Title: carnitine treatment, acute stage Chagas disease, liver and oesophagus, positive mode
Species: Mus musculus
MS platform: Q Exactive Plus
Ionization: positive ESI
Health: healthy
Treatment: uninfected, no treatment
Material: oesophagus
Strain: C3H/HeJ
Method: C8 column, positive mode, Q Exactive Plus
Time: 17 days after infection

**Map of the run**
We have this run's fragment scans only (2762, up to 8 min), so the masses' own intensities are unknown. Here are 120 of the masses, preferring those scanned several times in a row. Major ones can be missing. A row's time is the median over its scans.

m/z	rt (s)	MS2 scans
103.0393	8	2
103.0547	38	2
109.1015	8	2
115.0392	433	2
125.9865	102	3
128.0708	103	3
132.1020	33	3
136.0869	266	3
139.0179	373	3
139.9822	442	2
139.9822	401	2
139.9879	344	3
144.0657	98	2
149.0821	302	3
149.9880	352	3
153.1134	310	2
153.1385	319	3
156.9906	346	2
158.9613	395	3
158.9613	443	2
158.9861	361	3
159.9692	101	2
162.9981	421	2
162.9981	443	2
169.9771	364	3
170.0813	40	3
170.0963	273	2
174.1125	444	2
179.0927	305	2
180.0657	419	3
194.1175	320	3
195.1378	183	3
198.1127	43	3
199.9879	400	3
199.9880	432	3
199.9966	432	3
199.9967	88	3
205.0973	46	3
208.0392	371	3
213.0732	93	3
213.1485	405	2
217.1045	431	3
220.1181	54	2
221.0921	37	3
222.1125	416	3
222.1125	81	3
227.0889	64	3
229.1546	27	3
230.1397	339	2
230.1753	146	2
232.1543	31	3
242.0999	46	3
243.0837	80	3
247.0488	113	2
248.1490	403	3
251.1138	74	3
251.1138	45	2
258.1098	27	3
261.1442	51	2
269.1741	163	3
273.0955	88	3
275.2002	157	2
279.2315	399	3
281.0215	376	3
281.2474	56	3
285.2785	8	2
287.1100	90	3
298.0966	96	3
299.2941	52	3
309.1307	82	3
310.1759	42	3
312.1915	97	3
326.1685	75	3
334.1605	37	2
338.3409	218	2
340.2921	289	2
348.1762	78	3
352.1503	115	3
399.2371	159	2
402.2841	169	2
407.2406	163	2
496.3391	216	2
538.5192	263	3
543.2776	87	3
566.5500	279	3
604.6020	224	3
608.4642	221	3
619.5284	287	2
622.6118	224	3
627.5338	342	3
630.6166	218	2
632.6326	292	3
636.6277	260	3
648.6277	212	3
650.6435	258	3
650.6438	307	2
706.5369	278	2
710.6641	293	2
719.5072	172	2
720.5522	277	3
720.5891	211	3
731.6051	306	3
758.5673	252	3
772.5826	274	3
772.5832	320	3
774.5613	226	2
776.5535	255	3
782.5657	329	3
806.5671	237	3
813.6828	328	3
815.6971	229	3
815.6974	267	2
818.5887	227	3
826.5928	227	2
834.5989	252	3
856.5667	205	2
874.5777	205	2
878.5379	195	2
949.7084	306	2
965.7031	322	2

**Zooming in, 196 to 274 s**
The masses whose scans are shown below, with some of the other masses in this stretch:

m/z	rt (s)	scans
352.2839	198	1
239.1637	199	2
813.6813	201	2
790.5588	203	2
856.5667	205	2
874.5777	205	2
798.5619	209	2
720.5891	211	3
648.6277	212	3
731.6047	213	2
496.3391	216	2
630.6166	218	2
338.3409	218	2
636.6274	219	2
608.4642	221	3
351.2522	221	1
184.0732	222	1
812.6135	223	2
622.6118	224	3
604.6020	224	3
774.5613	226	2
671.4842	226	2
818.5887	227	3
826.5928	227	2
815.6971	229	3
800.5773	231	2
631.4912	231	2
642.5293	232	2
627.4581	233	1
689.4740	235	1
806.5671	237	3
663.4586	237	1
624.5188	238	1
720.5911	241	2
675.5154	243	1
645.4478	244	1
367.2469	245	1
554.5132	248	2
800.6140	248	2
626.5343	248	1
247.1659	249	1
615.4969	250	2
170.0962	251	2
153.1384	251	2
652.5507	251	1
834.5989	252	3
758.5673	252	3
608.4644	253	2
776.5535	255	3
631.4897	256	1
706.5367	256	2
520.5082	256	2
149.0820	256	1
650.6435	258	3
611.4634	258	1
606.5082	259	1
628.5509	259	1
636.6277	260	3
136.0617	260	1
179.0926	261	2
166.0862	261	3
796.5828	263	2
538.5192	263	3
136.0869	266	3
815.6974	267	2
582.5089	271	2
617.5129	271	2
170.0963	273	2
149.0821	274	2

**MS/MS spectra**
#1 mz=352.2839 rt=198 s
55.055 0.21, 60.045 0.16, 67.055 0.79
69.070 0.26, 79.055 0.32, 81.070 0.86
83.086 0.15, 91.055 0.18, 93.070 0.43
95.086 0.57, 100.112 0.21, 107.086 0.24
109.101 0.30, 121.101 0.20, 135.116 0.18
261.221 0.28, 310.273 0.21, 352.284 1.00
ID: Ion formula C21H38NO3+; adduct and structure open.
Peaks:
  352.284 precursor
  261.221 C18H29O+ (C3H9NO2 lost)
  135.116 C10H15+
  109.101 C8H13+
  107.086 C8H11+
  100.112 C6H14N+
  95.086 C7H11+
  93.070 C7H9+
  91.055 C7H7+
  83.086 C6H11+
  81.070 C6H9+
  79.055 C6H7+
  69.070 C5H9+
  67.055 C5H7+
  60.045 C2H6NO+
  55.055 C4H7+

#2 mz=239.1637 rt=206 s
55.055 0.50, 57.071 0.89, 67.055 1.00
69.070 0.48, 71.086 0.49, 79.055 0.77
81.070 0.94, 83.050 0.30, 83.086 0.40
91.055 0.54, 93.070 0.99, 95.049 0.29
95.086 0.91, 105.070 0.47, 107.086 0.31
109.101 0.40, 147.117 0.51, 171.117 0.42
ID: Ion C14H23O3+, likely [M+H]+ of C14H22O3; structure open.
Peaks:
  171.117 C13H15+
  147.117 C11H15+ (C3H8O3 lost)
  109.101 C8H13+
  107.086 C8H11+
  105.070 C8H9+
  95.086 C7H11+
  95.049 C6H7O+
  93.070 C7H9+
  91.055 C7H7+
  83.086 C6H11+
  83.050 C5H7O+
  81.070 C6H9+
  79.055 C6H7+
  71.086 C5H11+
  69.070 C5H9+
  67.055 C5H7+
  57.071 C4H9+
  55.055 C4H7+

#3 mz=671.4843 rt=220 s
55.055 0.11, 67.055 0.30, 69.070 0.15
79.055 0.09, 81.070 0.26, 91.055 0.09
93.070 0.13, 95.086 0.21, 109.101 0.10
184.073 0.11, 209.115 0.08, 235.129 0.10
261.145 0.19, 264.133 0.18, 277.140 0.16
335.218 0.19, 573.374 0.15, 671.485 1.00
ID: By mass alone: 109.101 C8H13+, 95.086 C7H11+, 93.070 C7H9+, 91.055 C7H7+, 81.070 C6H9+, 79.055 C6H7+, 69.070 C5H9+, 67.055 C5H7+, 55.055 C4H7+. Possible markers: 91.055 (benzyl or tropylium). Formula candidates: C36H67N2O9+ 0.14. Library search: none.

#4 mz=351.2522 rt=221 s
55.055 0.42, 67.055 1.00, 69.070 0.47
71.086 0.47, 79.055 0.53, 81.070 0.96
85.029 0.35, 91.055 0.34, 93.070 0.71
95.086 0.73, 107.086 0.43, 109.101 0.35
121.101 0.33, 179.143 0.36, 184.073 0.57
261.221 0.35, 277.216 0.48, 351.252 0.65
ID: By mass alone: 109.101 C8H13+, 107.086 C8H11+, 95.086 C7H11+, 93.070 C7H9+, 91.055 C7H7+, 85.029 C4H5O2+, 81.070 C6H9+, 79.055 C6H7+, 71.086 C5H11+, 69.070 C5H9+, 67.055 C5H7+, 55.055 C4H7+. Possible markers: 91.055 (benzyl or tropylium). No formula scored well. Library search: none.

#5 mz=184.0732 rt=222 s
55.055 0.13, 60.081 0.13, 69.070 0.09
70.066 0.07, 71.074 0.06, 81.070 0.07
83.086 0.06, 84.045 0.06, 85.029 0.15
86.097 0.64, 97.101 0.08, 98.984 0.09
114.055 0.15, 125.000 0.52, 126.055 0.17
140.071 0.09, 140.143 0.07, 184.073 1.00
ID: Tentatively Phosphocholine, C[N+](C)(C)CCOP(=O)([O-])O (C5H15NO4P, [M]+).
Structure candidates for C5H14NO4P [M]+, most likely first:
  Phosphocholine, C[N+](C)(C)CCOP(=O)([O-])O 65%
  none of these 35%
Peaks:
  184.073 precursor
  125.000 C2H6O4P+ (C3H9N lost)
  98.984 H4O4P+ (C5H11N lost)
  86.097 C5H12N+ (H3PO4 lost)
  84.045 C4H6NO+
  70.066 C4H8N+
  69.070 C5H9+
  60.081 C3H10N+
  55.055 C4H7+

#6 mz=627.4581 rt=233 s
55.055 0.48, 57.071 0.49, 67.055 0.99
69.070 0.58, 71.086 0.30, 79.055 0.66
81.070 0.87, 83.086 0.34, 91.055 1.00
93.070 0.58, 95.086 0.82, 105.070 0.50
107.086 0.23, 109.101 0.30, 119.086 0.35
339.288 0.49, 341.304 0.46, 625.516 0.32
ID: Ion formula probably C37H64NaO6+.
Peaks:
  339.288 C19H40NaO3+
  119.086 C9H11+
  109.101 C8H13+
  107.086 C8H11+
  105.070 C8H9+
  95.086 C7H11+
  93.070 C7H9+
  91.055 C7H7+
  83.086 C6H11+
  81.070 C6H9+
  79.055 C6H7+
  71.086 C5H11+
  69.070 C5H9+
  67.055 C5H7+
  57.071 C4H9+
  55.055 C4H7+

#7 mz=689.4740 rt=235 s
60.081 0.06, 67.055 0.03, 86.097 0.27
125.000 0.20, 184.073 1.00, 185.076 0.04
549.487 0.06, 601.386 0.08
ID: By mass alone: 86.097 C5H12N+, 60.081 C3H10N+. No formula scored well. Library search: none.

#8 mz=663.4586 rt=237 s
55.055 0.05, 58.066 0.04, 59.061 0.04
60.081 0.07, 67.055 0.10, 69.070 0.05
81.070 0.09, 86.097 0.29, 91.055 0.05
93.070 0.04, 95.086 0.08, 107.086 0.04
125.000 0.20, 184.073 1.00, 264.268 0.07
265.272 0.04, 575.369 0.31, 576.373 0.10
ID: By mass alone: 95.086 C7H11+, 86.097 C5H12N+, 81.070 C6H9+, 69.070 C5H9+, 67.055 C5H7+, 60.081 C3H10N+. No formula scored well. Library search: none.

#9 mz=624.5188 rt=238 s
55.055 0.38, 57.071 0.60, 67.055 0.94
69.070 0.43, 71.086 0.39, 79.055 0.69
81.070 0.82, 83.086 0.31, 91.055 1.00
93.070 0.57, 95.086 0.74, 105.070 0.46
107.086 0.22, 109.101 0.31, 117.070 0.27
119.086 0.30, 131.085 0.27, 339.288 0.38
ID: Ion formula probably C37H70NO6+.
Peaks:
  131.085 C10H11+
  119.086 C9H11+
  117.070 C9H9+
  109.101 C8H13+
  107.086 C8H11+
  105.070 C8H9+
  95.086 C7H11+
  93.070 C7H9+
  91.055 C7H7+
  83.086 C6H11+
  81.070 C6H9+
  79.055 C6H7+
  71.086 C5H11+
  69.070 C5H9+
  67.055 C5H7+
  57.071 C4H9+
  55.055 C4H7+

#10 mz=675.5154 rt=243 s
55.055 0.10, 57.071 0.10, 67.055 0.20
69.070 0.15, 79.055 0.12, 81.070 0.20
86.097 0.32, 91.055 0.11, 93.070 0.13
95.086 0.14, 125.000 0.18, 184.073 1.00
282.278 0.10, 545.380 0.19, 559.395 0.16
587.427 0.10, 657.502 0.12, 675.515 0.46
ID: By mass alone: 95.086 C7H11+, 93.070 C7H9+, 91.055 C7H7+, 86.097 C5H12N+, 81.070 C6H9+, 79.055 C6H7+, 69.070 C5H9+, 67.055 C5H7+, 57.071 C4H9+, 55.055 C4H7+. No formula scored well. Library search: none.

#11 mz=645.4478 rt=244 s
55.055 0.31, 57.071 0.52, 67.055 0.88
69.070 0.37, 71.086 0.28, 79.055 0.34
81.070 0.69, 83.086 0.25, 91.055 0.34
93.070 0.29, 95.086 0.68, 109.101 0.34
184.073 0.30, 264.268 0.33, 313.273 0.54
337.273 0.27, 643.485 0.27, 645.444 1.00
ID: By mass alone: 109.101 C8H13+, 95.086 C7H11+, 93.070 C7H9+, 91.055 C7H7+, 83.086 C6H11+, 81.070 C6H9+, 79.055 C6H7+, 71.086 C5H11+, 69.070 C5H9+, 67.055 C5H7+, 57.071 C4H9+, 55.055 C4H7+. Possible markers: 91.055 (benzyl or tropylium). No formula scored well. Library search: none.

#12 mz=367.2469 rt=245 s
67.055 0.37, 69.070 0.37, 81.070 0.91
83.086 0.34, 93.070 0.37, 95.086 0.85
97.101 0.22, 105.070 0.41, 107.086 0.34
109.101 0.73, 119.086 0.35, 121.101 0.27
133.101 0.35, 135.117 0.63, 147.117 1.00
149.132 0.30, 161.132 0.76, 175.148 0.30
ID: Formula candidates: C21H35O5+ 0.90. If C21H35O5+: assigned ions: 175.148 C13H19+, 161.132 C12H17+, 149.132 C11H17+, 147.117 C11H15+, 135.117 C10H15+, 133.101 C10H13+, 119.086 C9H11+, 109.101 C8H13+, 107.086 C8H11+, 105.070 C8H9+, 97.101 C7H13+, 95.086 C7H11+, 93.070 C7H9+, 83.086 C6H11+, 81.070 C6H9+, 69.070 C5H9+, 67.055 C5H7+. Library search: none.

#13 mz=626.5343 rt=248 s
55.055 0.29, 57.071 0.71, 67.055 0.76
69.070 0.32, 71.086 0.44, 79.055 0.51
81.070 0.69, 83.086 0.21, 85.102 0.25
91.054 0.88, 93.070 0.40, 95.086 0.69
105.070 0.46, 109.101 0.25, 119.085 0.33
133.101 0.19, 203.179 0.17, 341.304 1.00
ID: Ion formula probably C37H72NO6+.
Peaks:
  203.179 C15H23+
  133.101 C10H13+
  119.085 C9H11+
  109.101 C8H13+
  105.070 C8H9+
  95.086 C7H11+
  93.070 C7H9+
  91.054 C7H7+
  85.102 C6H13+
  83.086 C6H11+
  81.070 C6H9+
  79.055 C6H7+
  71.086 C5H11+
  69.070 C5H9+
  67.055 C5H7+
  57.071 C4H9+
  55.055 C4H7+

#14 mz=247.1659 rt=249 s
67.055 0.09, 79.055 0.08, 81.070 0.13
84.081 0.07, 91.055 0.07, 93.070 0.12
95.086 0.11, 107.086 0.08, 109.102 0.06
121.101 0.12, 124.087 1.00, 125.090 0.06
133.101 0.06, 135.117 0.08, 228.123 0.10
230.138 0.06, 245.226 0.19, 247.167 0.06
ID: Ion formula C12H19N6+; adduct and structure open. This scan alone may not settle the call.
Peaks:
  247.167 precursor
  124.087 C6H10N3+
  109.102 C8H13+
  107.086 C8H11+
  95.086 C7H11+
  93.070 C7H9+
  91.055 C7H7+
  84.081 C5H10N+
  81.070 C6H9+
  79.055 C6H7+
  67.055 C5H7+

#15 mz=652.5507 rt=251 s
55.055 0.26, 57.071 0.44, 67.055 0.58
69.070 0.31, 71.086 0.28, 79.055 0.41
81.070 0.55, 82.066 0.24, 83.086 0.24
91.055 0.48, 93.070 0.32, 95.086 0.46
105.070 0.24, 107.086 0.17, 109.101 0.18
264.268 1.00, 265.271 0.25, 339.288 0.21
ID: Ion formula C39H74NO6+; adduct and structure open. Class: Glycerolipids. This ion alone may not settle the call.
Peaks:
  109.101 C8H13+
  107.086 C8H11+
  105.070 C8H9+
  95.086 C7H11+
  93.070 C7H9+
  91.055 C7H7+
  83.086 C6H11+
  81.070 C6H9+
  79.055 C6H7+
  71.086 C5H11+
  69.070 C5H9+
  67.055 C5H7+
  57.071 C4H9+
  55.055 C4H7+

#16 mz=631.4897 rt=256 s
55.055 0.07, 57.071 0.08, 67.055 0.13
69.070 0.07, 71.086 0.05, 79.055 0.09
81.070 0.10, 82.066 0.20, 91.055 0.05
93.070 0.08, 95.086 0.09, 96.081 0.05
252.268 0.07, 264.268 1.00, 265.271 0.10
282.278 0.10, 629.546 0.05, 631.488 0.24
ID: By mass alone: 95.086 C7H11+, 93.070 C7H9+, 82.066 C5H8N+, 81.070 C6H9+, 79.055 C6H7+, 69.070 C5H9+, 67.055 C5H7+, 57.071 C4H9+, 55.055 C4H7+. No formula scored well. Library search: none.

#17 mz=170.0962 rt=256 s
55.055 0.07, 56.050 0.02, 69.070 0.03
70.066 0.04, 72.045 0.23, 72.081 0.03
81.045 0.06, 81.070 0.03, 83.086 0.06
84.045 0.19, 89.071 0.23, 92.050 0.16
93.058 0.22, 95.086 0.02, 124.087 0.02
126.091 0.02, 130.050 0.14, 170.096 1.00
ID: Ion formula C12H12N+; adduct and structure open.

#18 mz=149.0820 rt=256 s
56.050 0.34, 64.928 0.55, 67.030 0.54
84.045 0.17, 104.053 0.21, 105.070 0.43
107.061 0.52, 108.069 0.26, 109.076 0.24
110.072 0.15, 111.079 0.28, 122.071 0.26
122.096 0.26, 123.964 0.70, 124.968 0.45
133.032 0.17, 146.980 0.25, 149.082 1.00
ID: Ion C7H9N4+, likely [M+H]+ of C7H8N4; structure open.

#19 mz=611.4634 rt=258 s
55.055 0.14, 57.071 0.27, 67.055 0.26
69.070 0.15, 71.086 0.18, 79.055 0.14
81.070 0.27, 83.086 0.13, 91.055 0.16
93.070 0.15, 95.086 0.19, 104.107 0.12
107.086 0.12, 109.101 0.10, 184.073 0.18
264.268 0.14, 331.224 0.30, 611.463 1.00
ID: By mass alone: 109.101 C8H13+, 107.086 C8H11+, 104.107 C5H14NO+, 95.086 C7H11+, 93.070 C7H9+, 91.055 C7H7+, 83.086 C6H11+, 81.070 C6H9+, 79.055 C6H7+, 71.086 C5H11+, 69.070 C5H9+, 67.055 C5H7+, 57.071 C4H9+, 55.055 C4H7+. Possible markers: 104.107 (choline), 91.055 (benzyl or tropylium). Formula candidates: C34H63N2O7+ 0.19. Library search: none.

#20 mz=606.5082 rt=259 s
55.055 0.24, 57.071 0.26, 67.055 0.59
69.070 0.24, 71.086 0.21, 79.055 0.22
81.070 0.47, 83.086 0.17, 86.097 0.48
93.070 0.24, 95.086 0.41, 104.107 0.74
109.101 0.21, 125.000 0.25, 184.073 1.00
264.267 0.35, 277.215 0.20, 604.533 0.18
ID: By mass alone: 109.101 C8H13+, 104.107 C5H14NO+, 95.086 C7H11+, 93.070 C7H9+, 86.097 C5H12N+, 83.086 C6H11+, 81.070 C6H9+, 79.055 C6H7+, 71.086 C5H11+, 69.070 C5H9+, 67.055 C5H7+, 57.071 C4H9+, 55.055 C4H7+. Possible markers: 104.107 (choline). No formula scored well. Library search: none.

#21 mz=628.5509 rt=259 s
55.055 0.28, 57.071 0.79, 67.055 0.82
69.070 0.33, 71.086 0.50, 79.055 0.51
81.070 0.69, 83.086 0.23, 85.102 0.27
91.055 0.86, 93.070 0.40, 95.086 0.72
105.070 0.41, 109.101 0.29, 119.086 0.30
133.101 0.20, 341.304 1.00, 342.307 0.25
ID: By mass alone: 133.101 C10H13+, 119.086 C9H11+, 109.101 C8H13+, 105.070 C8H9+, 95.086 C7H11+, 93.070 C7H9+, 91.055 C7H7+, 85.102 C6H13+, 83.086 C6H11+, 81.070 C6H9+, 79.055 C6H7+, 71.086 C5H11+, 69.070 C5H9+, 67.055 C5H7+, 57.071 C4H9+, 55.055 C4H7+. Possible markers: 91.055 (benzyl or tropylium). No formula scored well. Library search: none.

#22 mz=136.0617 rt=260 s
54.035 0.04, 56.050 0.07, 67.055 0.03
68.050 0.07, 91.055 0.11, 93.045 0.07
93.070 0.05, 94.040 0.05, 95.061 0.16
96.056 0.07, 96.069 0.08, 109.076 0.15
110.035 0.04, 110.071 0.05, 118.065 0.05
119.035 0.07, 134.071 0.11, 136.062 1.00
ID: Ion formula C5H6N5+; adduct and structure open.

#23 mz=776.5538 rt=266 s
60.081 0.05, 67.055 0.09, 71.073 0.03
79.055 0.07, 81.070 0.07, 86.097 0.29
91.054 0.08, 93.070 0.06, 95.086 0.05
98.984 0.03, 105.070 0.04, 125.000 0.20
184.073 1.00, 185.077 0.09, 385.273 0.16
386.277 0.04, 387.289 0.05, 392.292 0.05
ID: Ion formula probably C45H79NO7P+. Class: Glycerophospholipids.
Peaks:
  392.292 C20H43NO4P+
  387.289 C25H39O3+
  385.273 C18H42O6P+
  184.073 C5H15NO4P+
  125.000 C2H6O4P+
  95.086 C7H11+
  93.070 C7H9+
  91.054 C7H7+
  86.097 C5H12N+
  81.070 C6H9+
  79.055 C6H7+
  67.055 C5H7+
  60.081 C3H10N+

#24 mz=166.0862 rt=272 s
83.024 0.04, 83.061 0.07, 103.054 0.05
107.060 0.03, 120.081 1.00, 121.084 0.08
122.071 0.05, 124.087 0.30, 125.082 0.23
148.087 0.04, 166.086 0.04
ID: Likely Phenylalanine, NC(Cc1ccccc1)C(=O)O (C9H11NO2, [M+H]+). Class: Carboxylic acids and derivatives.
Structure candidates for C9H11NO2 [M+H]+, most likely first:
  Phenylalanine, NC(Cc1ccccc1)C(=O)O 88%
  none of these 12%
Peaks:
  166.086 precursor
  120.081 C8H10N+ phenylalanine immonium
  103.054 C8H7+ (CH5NO2 lost)

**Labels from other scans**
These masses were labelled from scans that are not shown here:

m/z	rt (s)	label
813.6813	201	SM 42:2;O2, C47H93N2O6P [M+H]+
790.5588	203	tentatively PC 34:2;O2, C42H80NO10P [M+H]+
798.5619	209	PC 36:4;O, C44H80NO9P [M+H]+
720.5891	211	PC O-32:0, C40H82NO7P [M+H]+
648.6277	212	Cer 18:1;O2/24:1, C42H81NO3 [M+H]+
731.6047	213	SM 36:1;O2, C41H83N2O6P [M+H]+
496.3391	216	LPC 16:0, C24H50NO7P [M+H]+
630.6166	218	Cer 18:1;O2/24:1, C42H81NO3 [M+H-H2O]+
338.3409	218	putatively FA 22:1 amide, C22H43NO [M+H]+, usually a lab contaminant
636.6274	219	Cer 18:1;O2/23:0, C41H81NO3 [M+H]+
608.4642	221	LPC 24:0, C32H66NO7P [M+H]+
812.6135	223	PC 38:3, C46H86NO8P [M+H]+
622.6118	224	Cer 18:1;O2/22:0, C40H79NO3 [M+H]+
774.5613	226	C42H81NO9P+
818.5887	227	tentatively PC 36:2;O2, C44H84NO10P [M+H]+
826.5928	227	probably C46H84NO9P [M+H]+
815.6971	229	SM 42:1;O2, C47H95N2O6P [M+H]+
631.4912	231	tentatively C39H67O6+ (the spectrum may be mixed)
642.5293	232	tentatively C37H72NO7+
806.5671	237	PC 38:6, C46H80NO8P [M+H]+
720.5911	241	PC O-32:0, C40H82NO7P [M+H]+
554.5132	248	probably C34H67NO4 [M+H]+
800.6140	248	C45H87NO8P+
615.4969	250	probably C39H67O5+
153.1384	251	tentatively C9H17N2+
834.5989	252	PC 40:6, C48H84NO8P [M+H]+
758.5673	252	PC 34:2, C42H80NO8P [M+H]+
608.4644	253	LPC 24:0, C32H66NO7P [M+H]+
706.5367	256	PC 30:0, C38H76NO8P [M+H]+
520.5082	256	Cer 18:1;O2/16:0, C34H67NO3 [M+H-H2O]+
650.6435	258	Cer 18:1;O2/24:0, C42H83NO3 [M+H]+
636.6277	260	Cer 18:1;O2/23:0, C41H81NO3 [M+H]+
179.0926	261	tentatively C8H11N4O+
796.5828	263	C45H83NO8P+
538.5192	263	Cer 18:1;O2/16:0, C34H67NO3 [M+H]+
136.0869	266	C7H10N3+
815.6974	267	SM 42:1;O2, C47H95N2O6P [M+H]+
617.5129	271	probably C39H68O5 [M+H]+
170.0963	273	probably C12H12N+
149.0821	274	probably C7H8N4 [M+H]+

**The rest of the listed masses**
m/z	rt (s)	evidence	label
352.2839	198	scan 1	C21H38NO3+
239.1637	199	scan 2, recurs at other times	probably C14H22O3 [M+H]+ (perhaps background, or a peak's tail)
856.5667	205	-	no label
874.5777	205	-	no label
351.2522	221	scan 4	no label
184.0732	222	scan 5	tentatively Phosphocholine, C5H15NO4P [M]+
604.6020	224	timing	probably [M+H-H2O]+ of the molecule that gives 622.6118 (Cer 18:1;O2/22:0)
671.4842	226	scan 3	no label
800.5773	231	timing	probably [M+H-H2O]+ of the molecule that gives 818.5887 (tentatively PC 36:2;O2)
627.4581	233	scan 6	tentatively C37H64NaO6+
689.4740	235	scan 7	no label
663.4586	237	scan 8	no label
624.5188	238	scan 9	tentatively C37H70NO6+
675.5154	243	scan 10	no label
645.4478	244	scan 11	no label
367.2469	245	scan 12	no label
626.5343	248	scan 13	tentatively C37H72NO6+
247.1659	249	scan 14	probably C12H19N6+
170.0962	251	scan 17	probably C12H12N+
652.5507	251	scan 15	probably C39H74NO6+
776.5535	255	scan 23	tentatively C45H79NO7P+
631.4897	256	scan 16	no label
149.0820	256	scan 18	probably C7H8N4 [M+H]+
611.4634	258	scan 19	no label
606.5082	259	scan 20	no label
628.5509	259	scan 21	no label
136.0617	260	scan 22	probably C5H6N5+
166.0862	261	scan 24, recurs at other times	likely Phenylalanine, C9H11NO2 [M+H]+ (perhaps background, or a peak's tail)
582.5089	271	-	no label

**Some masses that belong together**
- At 224 s, 2 masses probably come from one molecule, Cer 18:1;O2/22:0 (C40H79NO3): 622.6118 [M+H]+ and 604.6020 [M+H-H2O]+.
- At 227 s, 2 masses probably come from one molecule, tentatively PC 36:2;O2 (C44H84NO10P): 818.5887 [M+H]+ and 800.5773 [M+H-H2O]+.